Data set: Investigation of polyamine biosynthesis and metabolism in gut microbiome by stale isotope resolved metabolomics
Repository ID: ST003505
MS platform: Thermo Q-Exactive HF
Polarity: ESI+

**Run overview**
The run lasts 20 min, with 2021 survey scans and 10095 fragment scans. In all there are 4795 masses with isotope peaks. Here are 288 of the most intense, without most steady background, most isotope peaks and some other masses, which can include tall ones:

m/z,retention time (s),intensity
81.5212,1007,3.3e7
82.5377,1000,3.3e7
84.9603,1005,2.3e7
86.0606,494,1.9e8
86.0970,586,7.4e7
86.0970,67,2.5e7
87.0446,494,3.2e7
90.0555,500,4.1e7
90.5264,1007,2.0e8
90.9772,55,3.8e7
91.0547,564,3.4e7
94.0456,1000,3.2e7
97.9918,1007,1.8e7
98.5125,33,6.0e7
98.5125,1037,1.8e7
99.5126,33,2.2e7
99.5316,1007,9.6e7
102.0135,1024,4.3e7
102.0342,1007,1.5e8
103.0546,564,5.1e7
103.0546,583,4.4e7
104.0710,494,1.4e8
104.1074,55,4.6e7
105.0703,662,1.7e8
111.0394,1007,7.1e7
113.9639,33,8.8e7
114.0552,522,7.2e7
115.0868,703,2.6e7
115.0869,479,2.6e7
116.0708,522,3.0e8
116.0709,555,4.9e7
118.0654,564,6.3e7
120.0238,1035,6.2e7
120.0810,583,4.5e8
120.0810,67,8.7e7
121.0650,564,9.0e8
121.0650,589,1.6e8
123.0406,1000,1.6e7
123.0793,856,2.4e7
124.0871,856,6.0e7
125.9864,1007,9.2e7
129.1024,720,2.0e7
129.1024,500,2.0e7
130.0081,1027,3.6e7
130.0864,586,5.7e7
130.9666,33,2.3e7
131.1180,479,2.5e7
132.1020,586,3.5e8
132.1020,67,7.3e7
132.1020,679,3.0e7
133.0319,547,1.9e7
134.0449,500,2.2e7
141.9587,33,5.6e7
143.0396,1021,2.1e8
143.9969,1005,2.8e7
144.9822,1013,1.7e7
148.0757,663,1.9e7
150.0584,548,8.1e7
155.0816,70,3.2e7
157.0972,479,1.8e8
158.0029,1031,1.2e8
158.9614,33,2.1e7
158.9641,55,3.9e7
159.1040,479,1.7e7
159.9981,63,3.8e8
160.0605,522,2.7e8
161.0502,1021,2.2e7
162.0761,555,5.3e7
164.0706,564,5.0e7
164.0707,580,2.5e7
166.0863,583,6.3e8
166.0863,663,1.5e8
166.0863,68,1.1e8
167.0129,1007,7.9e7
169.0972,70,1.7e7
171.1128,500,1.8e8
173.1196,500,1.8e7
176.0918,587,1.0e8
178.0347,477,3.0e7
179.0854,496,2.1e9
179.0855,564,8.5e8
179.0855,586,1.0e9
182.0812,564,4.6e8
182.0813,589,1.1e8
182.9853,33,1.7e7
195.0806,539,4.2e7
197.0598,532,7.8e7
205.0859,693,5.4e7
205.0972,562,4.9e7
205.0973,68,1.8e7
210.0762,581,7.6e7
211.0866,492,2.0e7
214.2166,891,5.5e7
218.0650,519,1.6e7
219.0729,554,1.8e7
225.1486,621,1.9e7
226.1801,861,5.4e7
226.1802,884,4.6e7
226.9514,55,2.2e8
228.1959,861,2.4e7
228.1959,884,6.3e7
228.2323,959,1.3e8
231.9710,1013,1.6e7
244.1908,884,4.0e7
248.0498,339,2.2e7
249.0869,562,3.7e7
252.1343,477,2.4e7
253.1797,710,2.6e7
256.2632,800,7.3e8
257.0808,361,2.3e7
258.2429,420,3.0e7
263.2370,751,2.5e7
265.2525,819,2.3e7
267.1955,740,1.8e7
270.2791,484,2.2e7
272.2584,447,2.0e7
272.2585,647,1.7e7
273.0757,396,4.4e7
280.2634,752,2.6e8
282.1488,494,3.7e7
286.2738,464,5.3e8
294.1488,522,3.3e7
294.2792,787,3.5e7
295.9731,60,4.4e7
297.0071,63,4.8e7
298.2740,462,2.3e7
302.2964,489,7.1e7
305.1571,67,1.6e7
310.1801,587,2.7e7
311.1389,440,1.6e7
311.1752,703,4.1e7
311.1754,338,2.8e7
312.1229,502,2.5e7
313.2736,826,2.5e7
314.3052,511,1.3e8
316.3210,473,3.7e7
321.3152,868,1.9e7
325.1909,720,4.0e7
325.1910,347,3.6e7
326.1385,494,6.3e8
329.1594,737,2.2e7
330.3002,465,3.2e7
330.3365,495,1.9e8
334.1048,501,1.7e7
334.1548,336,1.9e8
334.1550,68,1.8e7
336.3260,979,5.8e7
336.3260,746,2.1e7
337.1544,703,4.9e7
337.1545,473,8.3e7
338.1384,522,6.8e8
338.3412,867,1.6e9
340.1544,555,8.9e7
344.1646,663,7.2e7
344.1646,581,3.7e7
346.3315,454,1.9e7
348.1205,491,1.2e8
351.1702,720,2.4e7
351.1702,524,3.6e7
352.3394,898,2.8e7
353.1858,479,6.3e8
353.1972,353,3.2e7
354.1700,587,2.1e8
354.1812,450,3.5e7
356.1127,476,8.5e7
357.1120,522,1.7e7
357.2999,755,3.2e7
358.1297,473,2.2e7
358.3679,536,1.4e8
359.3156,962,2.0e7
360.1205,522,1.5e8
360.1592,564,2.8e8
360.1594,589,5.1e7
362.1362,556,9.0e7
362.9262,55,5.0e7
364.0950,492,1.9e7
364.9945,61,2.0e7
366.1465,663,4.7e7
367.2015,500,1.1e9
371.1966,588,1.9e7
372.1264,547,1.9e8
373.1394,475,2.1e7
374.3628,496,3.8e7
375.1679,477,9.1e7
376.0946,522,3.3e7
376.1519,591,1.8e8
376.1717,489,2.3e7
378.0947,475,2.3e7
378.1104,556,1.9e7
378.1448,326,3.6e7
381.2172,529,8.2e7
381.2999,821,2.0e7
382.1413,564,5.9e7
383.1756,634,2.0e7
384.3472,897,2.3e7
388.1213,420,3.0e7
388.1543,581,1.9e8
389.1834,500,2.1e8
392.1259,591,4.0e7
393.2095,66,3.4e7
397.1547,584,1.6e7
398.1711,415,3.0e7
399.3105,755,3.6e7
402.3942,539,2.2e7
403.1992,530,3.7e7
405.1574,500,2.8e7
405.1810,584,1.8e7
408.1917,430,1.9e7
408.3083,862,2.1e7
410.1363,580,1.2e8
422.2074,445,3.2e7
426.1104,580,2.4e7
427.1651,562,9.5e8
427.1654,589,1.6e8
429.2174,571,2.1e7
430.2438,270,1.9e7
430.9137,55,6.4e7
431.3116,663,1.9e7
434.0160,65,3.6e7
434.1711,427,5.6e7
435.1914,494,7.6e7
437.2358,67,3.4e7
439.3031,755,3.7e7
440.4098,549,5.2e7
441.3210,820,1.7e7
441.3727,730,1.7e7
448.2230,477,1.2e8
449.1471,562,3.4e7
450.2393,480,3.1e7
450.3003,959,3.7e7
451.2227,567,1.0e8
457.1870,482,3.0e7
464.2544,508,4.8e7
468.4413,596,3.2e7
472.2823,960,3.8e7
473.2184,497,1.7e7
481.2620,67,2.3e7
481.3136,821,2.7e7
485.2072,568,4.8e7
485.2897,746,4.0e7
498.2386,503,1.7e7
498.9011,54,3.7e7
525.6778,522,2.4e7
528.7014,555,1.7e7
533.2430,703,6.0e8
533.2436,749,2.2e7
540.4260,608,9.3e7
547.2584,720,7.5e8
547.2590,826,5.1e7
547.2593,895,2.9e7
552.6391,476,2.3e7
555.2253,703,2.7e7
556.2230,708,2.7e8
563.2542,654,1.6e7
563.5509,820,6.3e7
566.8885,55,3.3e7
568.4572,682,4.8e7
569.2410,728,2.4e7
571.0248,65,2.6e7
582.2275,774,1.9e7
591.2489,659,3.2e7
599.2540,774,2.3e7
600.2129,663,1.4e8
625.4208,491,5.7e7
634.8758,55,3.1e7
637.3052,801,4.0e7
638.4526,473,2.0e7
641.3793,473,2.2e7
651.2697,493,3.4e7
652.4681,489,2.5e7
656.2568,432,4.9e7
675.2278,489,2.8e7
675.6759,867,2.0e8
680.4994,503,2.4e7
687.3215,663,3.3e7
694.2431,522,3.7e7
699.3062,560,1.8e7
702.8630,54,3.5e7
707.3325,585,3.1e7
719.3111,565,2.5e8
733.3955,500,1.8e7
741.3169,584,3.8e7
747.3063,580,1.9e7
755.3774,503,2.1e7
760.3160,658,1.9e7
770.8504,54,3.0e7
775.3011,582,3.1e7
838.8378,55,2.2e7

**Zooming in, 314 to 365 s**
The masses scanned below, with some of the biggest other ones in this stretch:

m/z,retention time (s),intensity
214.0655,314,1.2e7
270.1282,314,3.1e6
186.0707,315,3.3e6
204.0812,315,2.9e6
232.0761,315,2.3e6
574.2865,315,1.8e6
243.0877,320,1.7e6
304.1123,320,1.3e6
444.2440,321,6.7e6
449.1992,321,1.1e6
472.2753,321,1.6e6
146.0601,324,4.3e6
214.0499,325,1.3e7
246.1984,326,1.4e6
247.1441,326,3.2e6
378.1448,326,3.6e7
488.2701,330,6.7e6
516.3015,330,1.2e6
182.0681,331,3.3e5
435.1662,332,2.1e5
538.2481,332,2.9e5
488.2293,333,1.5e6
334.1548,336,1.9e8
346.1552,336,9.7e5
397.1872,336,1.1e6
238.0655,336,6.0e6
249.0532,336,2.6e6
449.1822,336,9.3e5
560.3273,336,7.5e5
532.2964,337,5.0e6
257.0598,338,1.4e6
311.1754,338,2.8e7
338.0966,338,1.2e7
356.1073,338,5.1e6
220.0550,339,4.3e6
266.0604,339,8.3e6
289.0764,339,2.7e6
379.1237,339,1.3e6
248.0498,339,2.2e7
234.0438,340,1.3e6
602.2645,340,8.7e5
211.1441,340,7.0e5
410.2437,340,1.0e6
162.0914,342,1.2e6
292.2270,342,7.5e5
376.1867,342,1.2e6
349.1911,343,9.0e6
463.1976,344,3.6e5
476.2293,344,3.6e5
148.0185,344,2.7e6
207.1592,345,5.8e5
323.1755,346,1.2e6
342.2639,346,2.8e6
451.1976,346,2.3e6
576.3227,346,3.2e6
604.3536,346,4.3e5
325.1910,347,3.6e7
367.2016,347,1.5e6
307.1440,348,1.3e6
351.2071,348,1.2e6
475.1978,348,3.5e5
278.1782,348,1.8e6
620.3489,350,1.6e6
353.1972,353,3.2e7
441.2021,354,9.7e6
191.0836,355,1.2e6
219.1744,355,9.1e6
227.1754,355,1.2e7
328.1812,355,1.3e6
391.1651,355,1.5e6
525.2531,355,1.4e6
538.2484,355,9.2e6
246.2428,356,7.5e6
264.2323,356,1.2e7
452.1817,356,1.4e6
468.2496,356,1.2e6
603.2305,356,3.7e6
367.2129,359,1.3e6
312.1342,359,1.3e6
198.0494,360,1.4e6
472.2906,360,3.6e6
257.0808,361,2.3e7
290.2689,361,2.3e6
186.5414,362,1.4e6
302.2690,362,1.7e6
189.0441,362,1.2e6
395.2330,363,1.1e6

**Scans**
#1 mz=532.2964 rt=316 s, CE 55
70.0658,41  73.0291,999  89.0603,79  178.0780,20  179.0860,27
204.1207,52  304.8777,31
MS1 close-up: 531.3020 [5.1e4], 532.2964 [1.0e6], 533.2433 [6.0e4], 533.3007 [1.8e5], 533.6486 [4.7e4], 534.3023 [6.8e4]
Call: Tentative composition C22H46NO13+. This spectrum alone may not be enough to confirm it. Confidence 0.60.
Peak formulas, by exact mass: 73.0291: C3H5O2+ | 89.0603: C4H9O2+
Ranked candidates for C22H42O13 [M+NH4]+: O=C(O)CCC(=O)OCCOCCOCCOCCOCCOCCOCCOCCOCCO (in silico): 0.07 | O=C(O)CCOCCOCCOCCOCCOCCOCCOCCOCCOCCC(=O)O: 0.05 | none of these: 0.88

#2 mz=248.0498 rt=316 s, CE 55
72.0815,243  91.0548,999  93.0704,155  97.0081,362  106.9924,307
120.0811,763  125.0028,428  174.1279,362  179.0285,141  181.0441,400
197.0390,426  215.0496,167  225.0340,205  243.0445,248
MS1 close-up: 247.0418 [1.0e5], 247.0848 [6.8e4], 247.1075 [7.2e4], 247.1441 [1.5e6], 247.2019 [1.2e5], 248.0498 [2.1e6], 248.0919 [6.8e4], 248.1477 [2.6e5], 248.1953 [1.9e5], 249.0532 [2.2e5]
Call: By mass alone: 93.0704 C7H9+, 91.0548 C7H7+. Commonly read as 91.0548 (benzyl or tropylium), though other structures fit.

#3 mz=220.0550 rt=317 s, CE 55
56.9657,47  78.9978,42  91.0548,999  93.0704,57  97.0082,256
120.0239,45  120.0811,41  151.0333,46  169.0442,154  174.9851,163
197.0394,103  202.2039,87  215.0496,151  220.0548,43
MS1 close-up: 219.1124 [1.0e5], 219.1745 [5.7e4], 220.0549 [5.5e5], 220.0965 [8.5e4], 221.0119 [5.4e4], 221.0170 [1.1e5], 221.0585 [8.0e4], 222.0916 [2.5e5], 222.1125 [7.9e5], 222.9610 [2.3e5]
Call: By mass alone: 93.0704 C7H9+, 91.0548 C7H7+. Commonly read as 91.0548 (benzyl or tropylium), though other structures fit.

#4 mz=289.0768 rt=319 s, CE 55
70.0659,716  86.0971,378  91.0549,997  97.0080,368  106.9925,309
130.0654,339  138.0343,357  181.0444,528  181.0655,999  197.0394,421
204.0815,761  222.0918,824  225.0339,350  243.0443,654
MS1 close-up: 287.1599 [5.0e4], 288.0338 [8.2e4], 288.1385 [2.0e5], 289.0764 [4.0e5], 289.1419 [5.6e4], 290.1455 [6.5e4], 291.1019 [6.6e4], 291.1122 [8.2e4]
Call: By mass alone: 130.0654 C9H8N+, 86.0971 C5H12N+, 70.0659 C4H8N+. Commonly read as 130.0654 (indole methylene), 86.0971 (leucine or isoleucine immonium), 70.0659 (proline immonium), though other structures fit.

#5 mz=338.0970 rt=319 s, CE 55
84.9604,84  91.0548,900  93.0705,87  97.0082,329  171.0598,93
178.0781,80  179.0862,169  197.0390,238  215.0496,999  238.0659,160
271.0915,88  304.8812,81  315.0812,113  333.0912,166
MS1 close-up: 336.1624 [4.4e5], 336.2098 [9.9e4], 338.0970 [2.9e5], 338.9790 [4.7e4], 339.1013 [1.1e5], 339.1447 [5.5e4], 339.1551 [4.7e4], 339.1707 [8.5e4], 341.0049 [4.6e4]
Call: By mass alone: 93.0705 C7H9+, 91.0548 C7H7+. Commonly read as 91.0548 (benzyl or tropylium), though other structures fit.

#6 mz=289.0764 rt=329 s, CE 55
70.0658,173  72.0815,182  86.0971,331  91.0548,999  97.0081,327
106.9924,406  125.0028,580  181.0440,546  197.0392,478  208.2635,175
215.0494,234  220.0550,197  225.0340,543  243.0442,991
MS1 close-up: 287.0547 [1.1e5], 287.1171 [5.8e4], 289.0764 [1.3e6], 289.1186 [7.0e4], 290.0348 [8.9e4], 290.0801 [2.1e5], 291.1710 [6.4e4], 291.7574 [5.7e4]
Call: By mass alone: 91.0548 C7H7+, 86.0971 C5H12N+, 72.0815 C4H10N+, 70.0658 C4H8N+. Commonly read as 91.0548 (benzyl or tropylium), 86.0971 (leucine or isoleucine immonium), 70.0658 (proline immonium), though other structures fit.

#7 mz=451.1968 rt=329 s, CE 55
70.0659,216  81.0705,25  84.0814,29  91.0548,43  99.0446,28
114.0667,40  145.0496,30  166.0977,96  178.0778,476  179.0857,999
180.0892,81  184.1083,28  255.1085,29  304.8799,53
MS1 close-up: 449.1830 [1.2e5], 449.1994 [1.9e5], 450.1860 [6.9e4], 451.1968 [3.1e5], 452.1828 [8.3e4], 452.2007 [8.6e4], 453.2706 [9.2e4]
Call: Tentative composition C24H27N4O5+. Confidence 0.69. Likely class: Fluorenes.
Peak formulas, by exact mass: 70.0659: C4H8N+ | 91.0548: C7H7+ | 114.0667: C4H8N3O+ | 166.0977: C8H12N3O+ | 178.0778: C14H10+• | 179.0857: C14H11+

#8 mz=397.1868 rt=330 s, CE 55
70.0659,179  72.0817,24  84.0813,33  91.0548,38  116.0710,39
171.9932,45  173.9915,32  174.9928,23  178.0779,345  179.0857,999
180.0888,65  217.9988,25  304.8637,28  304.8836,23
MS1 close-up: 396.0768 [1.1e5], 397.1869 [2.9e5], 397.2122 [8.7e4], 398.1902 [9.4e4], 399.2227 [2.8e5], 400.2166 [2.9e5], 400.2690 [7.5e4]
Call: [M+H]+ of C21H24N4O4; best candidate, uncertain: N=C(N)NCCCC(NC(=O)OCC1c2ccccc2-c2ccccc21)C(=O)O. Confidence 0.66.
Peak formulas, by exact mass: 70.0659: C4H8N+ | 178.0779: C14H10+• | 179.0857: C14H11+
Ranked candidates for C21H24N4O4 [M+H]+: N=C(N)NCCCC(NC(=O)OCC1c2ccccc2-c2ccccc21)C(=O)O: 0.66 | NC(N)=NCCCC(N)C(=O)OC(=O)OCC1c2ccccc2-c2ccccc21: 0.04 | NC(=NCCCC(N)C(=O)O)NC(=O)OCC1c2ccccc2-c2ccccc21: 0.03 | none of these: 0.27

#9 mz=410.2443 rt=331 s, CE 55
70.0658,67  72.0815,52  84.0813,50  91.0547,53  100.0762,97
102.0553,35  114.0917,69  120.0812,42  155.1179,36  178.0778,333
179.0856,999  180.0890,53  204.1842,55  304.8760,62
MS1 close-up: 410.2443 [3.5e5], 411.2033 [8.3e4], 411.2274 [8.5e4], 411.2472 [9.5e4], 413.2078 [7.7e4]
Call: Tentative composition C24H32N3O3+. Confidence 0.63.
Peak formulas, by exact mass: 70.0658: C4H8N+ | 72.0815: C4H10N+ | 84.0813: C5H10N+ | 91.0547: C7H7+ | 100.0762: C5H10NO+ | 114.0917: C6H12NO+ | 120.0812: C8H10N+ | 178.0778: C14H10+• | 179.0856: C14H11+

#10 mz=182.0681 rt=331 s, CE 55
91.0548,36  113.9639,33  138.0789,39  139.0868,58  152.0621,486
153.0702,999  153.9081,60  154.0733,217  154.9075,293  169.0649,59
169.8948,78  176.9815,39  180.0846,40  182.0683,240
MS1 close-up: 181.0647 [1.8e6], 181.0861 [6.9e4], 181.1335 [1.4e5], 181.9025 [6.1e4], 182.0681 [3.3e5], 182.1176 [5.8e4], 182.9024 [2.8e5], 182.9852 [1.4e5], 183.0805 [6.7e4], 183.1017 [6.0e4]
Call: [M+H]+ of C13H8O; best candidate, uncertain: Fluorenone, O=C1c2ccccc2-c2ccccc21. The selected precursor is its M+1 isotope peak. Confidence 0.60.

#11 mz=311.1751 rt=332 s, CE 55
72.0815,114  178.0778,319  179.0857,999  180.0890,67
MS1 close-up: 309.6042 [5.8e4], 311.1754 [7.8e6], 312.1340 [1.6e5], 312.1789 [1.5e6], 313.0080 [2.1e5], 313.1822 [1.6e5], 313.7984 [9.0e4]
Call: Tentatively NCCCCNC(=O)OCC1c2ccccc2-c2ccccc21 or a related isomer (C19H22N2O2, [M+H]+). Confidence 0.52. Likely class: Fluorenes.
Peak formulas, by exact mass: 72.0815: C4H10N+ | 178.0778: C14H10+• | 179.0857: C14H11+ (loss of C5H12N2O2)
Ranked candidates for C19H22N2O2 [M+H]+: NCCCCNC(=O)OCC1c2ccccc2-c2ccccc21: 0.46 | none of these: 0.54

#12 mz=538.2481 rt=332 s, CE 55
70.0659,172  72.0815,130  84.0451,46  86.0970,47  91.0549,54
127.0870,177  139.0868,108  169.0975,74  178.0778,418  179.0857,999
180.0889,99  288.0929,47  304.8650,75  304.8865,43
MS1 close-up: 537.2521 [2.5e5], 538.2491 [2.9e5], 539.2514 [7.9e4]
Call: By mass alone: 169.0975 C8H13N2O2+, 139.0868 C7H11N2O+, 127.0870 C6H11N2O+, 91.0549 C7H7+, 72.0815 C4H10N+, 70.0659 C4H8N+. Commonly read as 70.0659 (proline immonium), though other structures fit.

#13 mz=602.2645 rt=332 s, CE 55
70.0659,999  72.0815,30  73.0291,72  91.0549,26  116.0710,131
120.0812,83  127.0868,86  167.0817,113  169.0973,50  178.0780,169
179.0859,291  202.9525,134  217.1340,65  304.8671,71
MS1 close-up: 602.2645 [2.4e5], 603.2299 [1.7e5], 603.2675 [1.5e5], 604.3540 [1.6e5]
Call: Tentative composition C29H40N5O7S+. This spectrum alone may not be enough to confirm it. Confidence 0.79.
Peak formulas, by exact mass: 70.0659: C4H8N+ | 73.0291: C3H5O2+ | 116.0710: C5H10NO2+ | 120.0812: C8H10N+ | 127.0868: C6H11N2O+ | 167.0817: C8H11N2O2+ | 169.0973: C8H13N2O2+ | 217.1340: C13H17N2O+
Ranked candidates for C29H39N5O7S [M+H]+: CSCCC(NC(=O)C1CCC(=O)N1)C(=O)N1CCCC1C(=O)NC(Cc1ccccc1)C(=O)N1CCCC1C(=O)O (in silico): 0.15 | none of these: 0.85

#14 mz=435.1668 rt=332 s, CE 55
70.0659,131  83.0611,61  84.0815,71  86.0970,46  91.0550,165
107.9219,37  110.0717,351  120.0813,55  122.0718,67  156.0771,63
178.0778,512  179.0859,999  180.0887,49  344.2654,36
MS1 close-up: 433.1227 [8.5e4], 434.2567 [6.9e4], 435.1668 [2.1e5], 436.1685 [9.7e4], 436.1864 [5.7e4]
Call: Tentative composition C23H23N4O5+. Confidence 0.51.
Peak formulas, by exact mass: 70.0659: C4H8N+ | 83.0611: C4H7N2+ | 84.0815: C5H10N+ | 86.0970: C5H12N+ | 91.0550: C7H7+ | 110.0717: C5H8N3+ | 120.0813: C8H10N+ | 122.0718: C6H8N3+ | 156.0771: C6H10N3O2+ | 178.0778: C14H10+• | 179.0859: C14H11+
Ranked candidates for C23H22N4O5 [M+H]+: O=C(CNC(=O)OCC1c2ccccc2-c2ccccc21)NC(Cc1cnc[nH]1)C(=O)O: 0.11 | none of these: 0.89

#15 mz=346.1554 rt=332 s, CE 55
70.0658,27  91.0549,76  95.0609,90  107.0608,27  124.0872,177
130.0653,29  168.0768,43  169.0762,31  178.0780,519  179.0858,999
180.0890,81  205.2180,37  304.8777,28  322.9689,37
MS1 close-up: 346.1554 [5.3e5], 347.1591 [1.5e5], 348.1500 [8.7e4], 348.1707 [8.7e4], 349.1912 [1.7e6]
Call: Ion C21H20N3O2+, likely [M+H]+ of C21H19N3O2; structure open. Confidence 0.83.
Peak formulas, by exact mass: 91.0549: C7H7+ | 95.0609: C5H7N2+ | 124.0872: C6H10N3+ | 168.0768: C7H10N3O2+ (loss of C14H10) | 178.0780: C14H10+• | 179.0858: C14H11+ (loss of C7H9N3O2)
Ranked candidates for C21H19N3O2 [M+H]+: C=Nc1cc(NC(=O)OCC2c3ccccc3-c3ccccc32)n(C)c1: 0.05 | O=C(OCC1c2ccccc2-c2ccccc21)N1CCc2[nH]ncc2C1 (in silico): 0.04 | O=C(NCC=Cc1cn[nH]c1)OCC1c2ccccc2-c2ccccc21: 0.03 | none of these: 0.88

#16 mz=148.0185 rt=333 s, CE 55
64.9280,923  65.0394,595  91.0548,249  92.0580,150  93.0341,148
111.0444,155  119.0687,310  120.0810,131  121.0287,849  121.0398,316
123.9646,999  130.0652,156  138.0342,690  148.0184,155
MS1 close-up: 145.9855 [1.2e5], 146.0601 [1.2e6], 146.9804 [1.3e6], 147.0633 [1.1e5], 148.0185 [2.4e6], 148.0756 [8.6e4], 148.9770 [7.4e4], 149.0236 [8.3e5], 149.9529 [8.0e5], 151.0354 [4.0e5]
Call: No confident match or formula.

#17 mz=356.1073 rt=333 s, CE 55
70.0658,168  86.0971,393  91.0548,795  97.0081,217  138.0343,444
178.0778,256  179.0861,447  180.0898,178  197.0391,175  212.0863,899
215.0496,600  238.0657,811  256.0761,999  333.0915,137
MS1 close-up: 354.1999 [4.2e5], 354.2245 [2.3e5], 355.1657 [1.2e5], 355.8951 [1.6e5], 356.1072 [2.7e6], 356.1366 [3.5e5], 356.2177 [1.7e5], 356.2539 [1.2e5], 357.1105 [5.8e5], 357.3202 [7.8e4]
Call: By mass alone: 91.0548 C7H7+, 86.0971 C5H12N+, 70.0658 C4H8N+. Commonly read as 91.0548 (benzyl or tropylium), 86.0971 (leucine or isoleucine immonium), 70.0658 (proline immonium), though other structures fit.

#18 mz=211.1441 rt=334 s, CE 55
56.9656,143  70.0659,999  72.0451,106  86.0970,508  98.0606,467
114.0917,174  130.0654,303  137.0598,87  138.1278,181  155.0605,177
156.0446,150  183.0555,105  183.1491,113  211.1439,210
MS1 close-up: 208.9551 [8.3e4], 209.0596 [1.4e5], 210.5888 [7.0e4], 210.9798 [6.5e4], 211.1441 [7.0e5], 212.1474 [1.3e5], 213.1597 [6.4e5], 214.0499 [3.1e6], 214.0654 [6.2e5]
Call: Tentative: Cyclo(proline-leucine) (C11H18N2O2, [M+H]+), CC(C)CC1NC(=O)C2CCCN2C1=O, or a close isomer. Belongs to Carboxylic acids and derivatives.
Peak formulas, by exact mass: 70.0659: C4H8N+ (loss of C7H11NO2) | 72.0451: C3H6NO+ (loss of C8H13NO) | 86.0970: C5H12N+ (loss of C6H7NO2) | 98.0606: C5H8NO+ (loss of C6H11NO) | 114.0917: C6H12NO+ (loss of C5H7NO) | 138.1278: C9H16N+ (loss of C2H3NO2) | 183.1491: C10H19N2O+ (loss of CO) | 211.1439: C11H19N2O2+ precursor

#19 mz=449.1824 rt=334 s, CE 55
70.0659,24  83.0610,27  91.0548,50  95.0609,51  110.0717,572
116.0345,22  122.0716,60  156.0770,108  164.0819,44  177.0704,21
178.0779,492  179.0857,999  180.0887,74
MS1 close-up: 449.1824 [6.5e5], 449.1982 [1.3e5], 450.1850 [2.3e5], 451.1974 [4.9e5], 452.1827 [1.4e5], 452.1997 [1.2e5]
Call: [M+H]+ of C24H24N4O5; best candidate, uncertain: O=C(CCNC(=O)OCC1c2ccccc2-c2ccccc21)NC(Cc1cnc[nH]1)C(=O)O. Confidence 0.52. Likely class: Peptidomimetics.
Peak formulas, by exact mass: 91.0548: C7H7+ | 95.0609: C5H7N2+ | 110.0717: C5H8N3+ | 122.0716: C6H8N3+ | 156.0770: C6H10N3O2+ | 164.0819: C8H10N3O+ | 178.0779: C14H10+• | 179.0857: C14H11+
Ranked candidates for C24H24N4O5 [M+H]+: O=C(CCNC(=O)OCC1c2ccccc2-c2ccccc21)NC(Cc1cnc[nH]1)C(=O)O: 0.52 | none of these: 0.48

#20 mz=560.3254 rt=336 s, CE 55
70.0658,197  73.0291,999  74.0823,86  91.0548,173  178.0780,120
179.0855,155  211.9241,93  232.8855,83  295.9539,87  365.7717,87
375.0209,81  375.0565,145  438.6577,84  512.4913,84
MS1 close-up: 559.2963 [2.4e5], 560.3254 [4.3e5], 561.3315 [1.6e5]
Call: By mass alone: 91.0548 C7H7+, 73.0291 C3H5O2+, 70.0658 C4H8N+. Commonly read as 91.0548 (benzyl or tropylium), 70.0658 (proline immonium), though other structures fit.

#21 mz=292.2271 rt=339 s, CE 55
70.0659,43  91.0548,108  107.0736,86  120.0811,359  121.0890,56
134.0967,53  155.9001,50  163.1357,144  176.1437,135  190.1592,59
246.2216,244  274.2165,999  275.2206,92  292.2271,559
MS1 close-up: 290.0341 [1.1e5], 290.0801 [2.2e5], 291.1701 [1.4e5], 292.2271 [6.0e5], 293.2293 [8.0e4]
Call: Ion C18H30NO2+, likely [M+H]+ of C18H29NO2; structure open.

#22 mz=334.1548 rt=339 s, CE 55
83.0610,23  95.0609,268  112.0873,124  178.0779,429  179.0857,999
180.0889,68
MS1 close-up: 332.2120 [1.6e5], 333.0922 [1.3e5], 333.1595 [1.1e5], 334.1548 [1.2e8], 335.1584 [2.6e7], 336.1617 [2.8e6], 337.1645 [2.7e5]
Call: Ion C20H20N3O2+, likely [M+H]+ of C20H19N3O2; structure open. Confidence 0.99. Likely class: Fluorenes.
Peak formulas, by exact mass: 95.0609: C5H7N2+ | 112.0873: C5H10N3+ | 178.0779: C14H10+• | 179.0857: C14H11+ (loss of C6H9N3O2)

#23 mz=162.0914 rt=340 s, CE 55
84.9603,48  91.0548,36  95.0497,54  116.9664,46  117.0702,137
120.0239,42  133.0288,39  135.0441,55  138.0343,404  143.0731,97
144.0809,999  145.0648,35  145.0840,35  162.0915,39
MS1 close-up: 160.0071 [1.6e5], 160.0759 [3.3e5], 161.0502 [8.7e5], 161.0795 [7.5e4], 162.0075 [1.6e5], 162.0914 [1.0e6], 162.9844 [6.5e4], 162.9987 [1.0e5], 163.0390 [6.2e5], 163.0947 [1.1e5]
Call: Ion C10H12NO+, likely [M+H]+ of C10H11NO; structure open. Confidence 0.98.
Peak formulas, by exact mass: 95.0497: C6H7O+ (loss of C4H5N) | 117.0702: C9H9+ (loss of CH3NO) | 144.0809: C10H10N+ (loss of H2O) | 162.0915: C10H12NO+ precursor
Ranked candidates for C10H11NO [M+H]+: Indole-3-ethanol, OCCc1c[nH]c2ccccc12: 0.10 | Dereplicator Identification - Pediculine, CC1C=C(CO)c2ccncc21: 0.06 | none of these: 0.84

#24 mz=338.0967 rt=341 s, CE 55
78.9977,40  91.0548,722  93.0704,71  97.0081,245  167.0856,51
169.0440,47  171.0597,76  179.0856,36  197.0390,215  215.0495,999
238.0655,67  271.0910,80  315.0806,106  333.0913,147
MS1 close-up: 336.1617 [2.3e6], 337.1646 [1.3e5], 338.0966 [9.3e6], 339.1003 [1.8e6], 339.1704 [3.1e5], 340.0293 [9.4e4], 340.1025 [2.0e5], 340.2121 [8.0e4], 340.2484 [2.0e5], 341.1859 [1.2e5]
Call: Level 4: C15H16FN3O3S | [M+H]+.
Peak formulas, by exact mass: 91.0548: C7H7+ | 93.0704: C7H9+ | 97.0081: C5H2FO+ | 215.0495: C8H11N2O3S+ (loss of C7H6FN) | 238.0655: C10H12N3O2S+ (loss of C5H5FO) | 271.0910: C15H15N2OS+ (loss of H2FNO2)

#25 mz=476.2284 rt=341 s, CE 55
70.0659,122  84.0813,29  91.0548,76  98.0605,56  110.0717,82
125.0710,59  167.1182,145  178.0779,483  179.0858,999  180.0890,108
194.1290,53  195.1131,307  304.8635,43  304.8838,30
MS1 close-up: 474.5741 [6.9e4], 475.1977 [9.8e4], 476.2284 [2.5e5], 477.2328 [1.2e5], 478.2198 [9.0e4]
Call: Tentative composition C26H30N5O4+. Confidence 0.51.
Peak formulas, by exact mass: 70.0659: C4H8N+ | 91.0548: C7H7+ | 98.0605: C5H8NO+ | 110.0717: C5H8N3+ | 125.0710: C6H9N2O+ | 167.1182: C9H15N2O+ | 178.0779: C14H10+• | 179.0858: C14H11+ | 194.1290: C10H16N3O+ | 195.1131: C10H15N2O2+

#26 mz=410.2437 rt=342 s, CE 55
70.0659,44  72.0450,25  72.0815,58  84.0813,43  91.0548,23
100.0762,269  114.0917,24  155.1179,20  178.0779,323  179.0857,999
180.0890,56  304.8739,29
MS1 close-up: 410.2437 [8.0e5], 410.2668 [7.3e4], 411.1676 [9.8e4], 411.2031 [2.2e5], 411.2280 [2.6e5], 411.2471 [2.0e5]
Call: Tentative composition C24H32N3O3+. Confidence 0.63. Likely class: Fluorenes.
Peak formulas, by exact mass: 70.0659: C4H8N+ | 72.0815: C4H10N+ | 84.0813: C5H10N+ | 100.0762: C5H10NO+ | 178.0779: C14H10+• | 179.0857: C14H11+

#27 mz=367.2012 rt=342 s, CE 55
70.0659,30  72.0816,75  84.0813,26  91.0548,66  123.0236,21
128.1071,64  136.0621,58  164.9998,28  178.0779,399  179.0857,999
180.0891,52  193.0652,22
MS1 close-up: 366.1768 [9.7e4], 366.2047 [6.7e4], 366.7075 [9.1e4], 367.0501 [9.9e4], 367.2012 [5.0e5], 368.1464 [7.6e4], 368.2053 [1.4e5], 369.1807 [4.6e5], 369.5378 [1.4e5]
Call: Ion C22H27N2O3+, likely [M+H]+ of C22H26N2O3; structure open. Confidence 0.84.
Peak formulas, by exact mass: 72.0816: C4H10N+ | 91.0548: C7H7+ | 128.1071: C7H14NO+ | 178.0779: C14H10+• | 179.0857: C14H11+ (loss of C8H16N2O3)
Ranked candidates for C22H26N2O3 [M+H]+: CCC(=O)NCCCCNC(=O)OCC1c2ccccc2-c2ccccc21 (in silico): 0.20 | none of these: 0.80

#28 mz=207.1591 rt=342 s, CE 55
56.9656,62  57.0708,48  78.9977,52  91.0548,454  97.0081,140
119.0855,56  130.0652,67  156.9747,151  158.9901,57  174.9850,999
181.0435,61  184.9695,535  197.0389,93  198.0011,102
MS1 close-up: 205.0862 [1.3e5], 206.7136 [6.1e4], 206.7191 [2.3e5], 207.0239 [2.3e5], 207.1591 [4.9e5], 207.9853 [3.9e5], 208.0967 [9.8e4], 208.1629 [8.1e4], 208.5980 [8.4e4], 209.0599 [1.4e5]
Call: Tentative composition C10H23O4+. This spectrum alone may not be enough to confirm it. Much of the strong signal is not assigned to this ion. The spectrum may be mixed.

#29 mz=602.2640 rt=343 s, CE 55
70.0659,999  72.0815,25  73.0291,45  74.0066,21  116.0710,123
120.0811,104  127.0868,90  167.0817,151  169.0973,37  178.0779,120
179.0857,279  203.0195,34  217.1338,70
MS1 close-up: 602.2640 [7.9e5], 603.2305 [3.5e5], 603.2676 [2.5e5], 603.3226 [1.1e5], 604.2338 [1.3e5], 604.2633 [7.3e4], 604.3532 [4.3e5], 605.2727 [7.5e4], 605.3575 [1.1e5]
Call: Tentative composition C29H40N5O7S+. This spectrum alone may not be enough to confirm it. Confidence 0.75.
Peak formulas, by exact mass: 70.0659: C4H8N+ | 73.0291: C3H5O2+ | 116.0710: C5H10NO2+ | 120.0811: C8H10N+ | 127.0868: C6H11N2O+ | 167.0817: C8H11N2O2+ | 217.1338: C13H17N2O+
Ranked candidates for C29H39N5O7S [M+H]+: CSCCC(NC(=O)C1CCC(=O)N1)C(=O)N1CCCC1C(=O)NC(Cc1ccccc1)C(=O)N1CCCC1C(=O)O (in silico): 0.13 | none of these: 0.87

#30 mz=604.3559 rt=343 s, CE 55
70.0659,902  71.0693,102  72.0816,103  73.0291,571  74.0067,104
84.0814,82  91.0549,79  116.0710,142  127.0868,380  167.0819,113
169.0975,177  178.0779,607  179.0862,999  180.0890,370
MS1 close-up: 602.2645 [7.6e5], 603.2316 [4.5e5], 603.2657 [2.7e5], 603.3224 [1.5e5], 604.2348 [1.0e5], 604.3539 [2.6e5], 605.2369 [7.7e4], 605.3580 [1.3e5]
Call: By mass alone: 169.0975 C8H13N2O2+, 167.0819 C8H11N2O2+, 127.0868 C6H11N2O+, 116.0710 C5H10NO2+, 91.0549 C7H7+, 84.0814 C5H10N+, 73.0291 C3H5O2+, 72.0816 C4H10N+, 70.0659 C4H8N+. Commonly read as 70.0659 (proline immonium), though other structures fit.

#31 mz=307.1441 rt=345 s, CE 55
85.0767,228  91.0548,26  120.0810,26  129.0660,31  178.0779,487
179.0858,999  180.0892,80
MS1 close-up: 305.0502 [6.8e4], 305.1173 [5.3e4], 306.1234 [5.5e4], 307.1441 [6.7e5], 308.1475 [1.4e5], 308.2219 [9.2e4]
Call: Ion C19H19N2O2+, likely [M+H]+ of C19H18N2O2; structure open. Confidence 0.71. Likely class: Fluorenes.
Peak formulas, by exact mass: 85.0767: C4H9N2+ | 178.0779: C14H10+• | 179.0858: C14H11+ (loss of C5H8N2O2)
Ranked candidates for C19H18N2O2 [M+H]+: 9H-fluoren-9-ylmethyl N-(2-cyanoethyl)-N-methylcarbamate, CN(CCC#N)C(=O)OCC1c2ccccc2-c2ccccc21: 0.11 | N#CCCCNC(=O)OCC1c2ccccc2-c2ccccc21 (in silico): 0.04 | none of these: 0.85

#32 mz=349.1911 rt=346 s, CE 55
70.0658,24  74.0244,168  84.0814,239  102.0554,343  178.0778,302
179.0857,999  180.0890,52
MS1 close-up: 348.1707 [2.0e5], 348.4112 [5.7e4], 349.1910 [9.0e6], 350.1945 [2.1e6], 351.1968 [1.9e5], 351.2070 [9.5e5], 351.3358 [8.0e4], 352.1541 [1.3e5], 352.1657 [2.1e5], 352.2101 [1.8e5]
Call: Tentative composition C22H25N2O2+. Another ion of the same compound would help confirm this. Confidence 0.76.
Peak formulas, by exact mass: 74.0244: C2H4NO2+ | 84.0814: C5H10N+ | 102.0554: C4H8NO2+ | 178.0778: C14H10+• | 179.0857: C14H11+ (loss of C8H14N2O2)

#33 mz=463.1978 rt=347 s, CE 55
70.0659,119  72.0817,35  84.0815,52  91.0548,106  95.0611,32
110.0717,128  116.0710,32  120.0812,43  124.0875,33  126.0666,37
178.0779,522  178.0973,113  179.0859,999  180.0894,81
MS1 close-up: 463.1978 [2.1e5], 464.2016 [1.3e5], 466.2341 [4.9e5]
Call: By mass alone: 110.0717 C5H8N3+, 91.0548 C7H7+, 84.0815 C5H10N+.

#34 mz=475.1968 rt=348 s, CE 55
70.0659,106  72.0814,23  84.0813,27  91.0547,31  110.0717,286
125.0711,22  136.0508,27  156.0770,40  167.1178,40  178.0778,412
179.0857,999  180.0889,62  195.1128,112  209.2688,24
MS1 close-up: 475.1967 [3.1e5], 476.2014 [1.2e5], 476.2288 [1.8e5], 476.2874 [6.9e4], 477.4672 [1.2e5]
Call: Tentative composition C26H27N4O5+. Confidence 0.59.
Peak formulas, by exact mass: 70.0659: C4H8N+ | 110.0717: C5H8N3+ | 178.0778: C14H10+• | 179.0857: C14H11+ | 195.1128: C10H15N2O2+

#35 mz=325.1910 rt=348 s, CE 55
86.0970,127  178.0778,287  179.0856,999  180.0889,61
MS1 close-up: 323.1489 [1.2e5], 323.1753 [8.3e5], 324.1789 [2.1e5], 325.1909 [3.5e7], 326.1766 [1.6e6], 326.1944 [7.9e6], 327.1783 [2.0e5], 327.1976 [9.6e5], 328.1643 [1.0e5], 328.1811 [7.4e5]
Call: The ion is C20H25N2O2+. Confidence 1.00. Likely class: Fluorenes.
Peak formulas, by exact mass: 86.0970: C5H12N+ | 178.0778: C14H10+• | 179.0856: C14H11+ (loss of C6H14N2O2)

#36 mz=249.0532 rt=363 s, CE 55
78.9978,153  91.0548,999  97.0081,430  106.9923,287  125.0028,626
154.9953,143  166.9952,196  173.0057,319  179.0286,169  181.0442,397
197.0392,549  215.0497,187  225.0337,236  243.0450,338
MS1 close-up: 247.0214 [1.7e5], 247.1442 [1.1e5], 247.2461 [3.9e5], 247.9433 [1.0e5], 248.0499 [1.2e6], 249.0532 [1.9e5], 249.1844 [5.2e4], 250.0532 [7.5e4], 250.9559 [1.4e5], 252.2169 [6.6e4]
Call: By mass alone: 91.0548 C7H7+. Commonly read as 91.0548 (benzyl or tropylium), though other structures fit.

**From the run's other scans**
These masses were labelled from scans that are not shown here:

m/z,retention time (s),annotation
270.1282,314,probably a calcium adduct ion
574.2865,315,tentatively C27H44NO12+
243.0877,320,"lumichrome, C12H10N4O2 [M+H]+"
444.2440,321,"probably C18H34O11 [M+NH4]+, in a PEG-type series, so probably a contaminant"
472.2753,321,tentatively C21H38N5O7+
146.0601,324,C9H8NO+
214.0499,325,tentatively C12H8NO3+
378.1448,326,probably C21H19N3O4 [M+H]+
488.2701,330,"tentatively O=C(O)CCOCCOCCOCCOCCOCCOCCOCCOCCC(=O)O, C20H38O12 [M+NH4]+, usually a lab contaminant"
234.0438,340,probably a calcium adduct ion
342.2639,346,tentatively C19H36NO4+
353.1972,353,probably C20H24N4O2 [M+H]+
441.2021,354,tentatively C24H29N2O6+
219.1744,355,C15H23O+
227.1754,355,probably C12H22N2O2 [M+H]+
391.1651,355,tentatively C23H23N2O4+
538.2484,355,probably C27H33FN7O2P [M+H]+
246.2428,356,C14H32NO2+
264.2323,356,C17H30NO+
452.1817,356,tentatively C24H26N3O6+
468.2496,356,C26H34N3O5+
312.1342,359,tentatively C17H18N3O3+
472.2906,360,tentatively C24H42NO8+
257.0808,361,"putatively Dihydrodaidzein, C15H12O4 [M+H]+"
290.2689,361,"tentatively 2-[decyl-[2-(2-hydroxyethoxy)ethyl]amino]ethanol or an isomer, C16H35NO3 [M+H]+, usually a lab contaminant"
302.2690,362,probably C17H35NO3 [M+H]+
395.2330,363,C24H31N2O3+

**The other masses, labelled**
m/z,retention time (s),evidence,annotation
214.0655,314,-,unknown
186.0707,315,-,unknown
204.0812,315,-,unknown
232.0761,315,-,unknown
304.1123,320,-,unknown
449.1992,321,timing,"probably [M+Na]+ of the molecule that gives 444.2440 (C18H34O11), in a PEG-type series, so probably a contaminant"
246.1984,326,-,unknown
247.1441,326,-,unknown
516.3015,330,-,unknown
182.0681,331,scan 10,perhaps an isotope peak of C13H9O+
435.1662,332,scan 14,tentatively C23H23N4O5+
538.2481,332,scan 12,unknown
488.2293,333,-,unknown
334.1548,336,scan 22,probably C20H19N3O2 [M+H]+
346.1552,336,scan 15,probably C21H19N3O2 [M+H]+
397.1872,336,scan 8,"tentatively N=C(N)NCCCC(NC(=O)OCC1c2ccccc2-c2ccccc21)C(=O)O, C21H24N4O4 [M+H]+"
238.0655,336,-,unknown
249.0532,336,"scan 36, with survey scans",probably an isotope peak of 248.0498
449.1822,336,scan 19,"tentatively O=C(CCNC(=O)OCC1c2ccccc2-c2ccccc21)NC(Cc1cnc[nH]1)C(=O)O, C24H24N4O5 [M+H]+"
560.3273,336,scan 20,unknown
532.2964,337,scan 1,"tentatively C22H46NO13+, in a PEG-type series, so probably a contaminant"
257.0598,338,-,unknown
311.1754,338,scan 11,"tentatively NCCCCNC(=O)OCC1c2ccccc2-c2ccccc21 or an isomer, C19H22N2O2 [M+H]+"
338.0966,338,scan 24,probably C15H16FN3O3S [M+H]+
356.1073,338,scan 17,unknown
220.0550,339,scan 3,unknown
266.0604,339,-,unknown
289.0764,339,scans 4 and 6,unknown
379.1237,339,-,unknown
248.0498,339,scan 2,unknown
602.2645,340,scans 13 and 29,tentatively C29H40N5O7S+
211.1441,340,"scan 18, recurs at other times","tentatively Cyclo(proline-leucine) or an isomer, C11H18N2O2 [M+H]+ (perhaps background, or a peak's tail)"
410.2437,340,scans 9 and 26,tentatively C24H32N3O3+
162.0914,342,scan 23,probably C10H11NO [M+H]+
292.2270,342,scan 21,probably C18H29NO2 [M+H]+
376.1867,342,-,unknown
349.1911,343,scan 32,tentatively C22H25N2O2+
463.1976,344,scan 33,unknown
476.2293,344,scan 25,tentatively C26H30N5O4+
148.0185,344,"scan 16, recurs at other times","unknown (perhaps background, or a peak's tail)"
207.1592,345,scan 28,tentatively C10H23O4+ (the spectrum may be mixed)
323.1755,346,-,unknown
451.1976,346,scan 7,tentatively C24H27N4O5+
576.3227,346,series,"likely a PEG-type polymer or detergent, in a series with steps of C2H4O"
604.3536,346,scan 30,unknown
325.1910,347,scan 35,C20H25N2O2+
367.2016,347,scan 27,probably C22H26N2O3 [M+H]+
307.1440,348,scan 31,probably C19H18N2O2 [M+H]+
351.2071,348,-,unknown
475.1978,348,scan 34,tentatively C26H27N4O5+
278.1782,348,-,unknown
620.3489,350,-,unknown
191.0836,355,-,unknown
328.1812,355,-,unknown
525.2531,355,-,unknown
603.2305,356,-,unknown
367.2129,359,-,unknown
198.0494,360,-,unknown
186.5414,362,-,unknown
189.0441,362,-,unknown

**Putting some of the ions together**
- At 321 s, 2 masses probably come from one molecule, C18H34O11, in a PEG-type series, so probably a contaminant: 444.2440 [M+NH4]+ and 449.1992 [M+Na]+.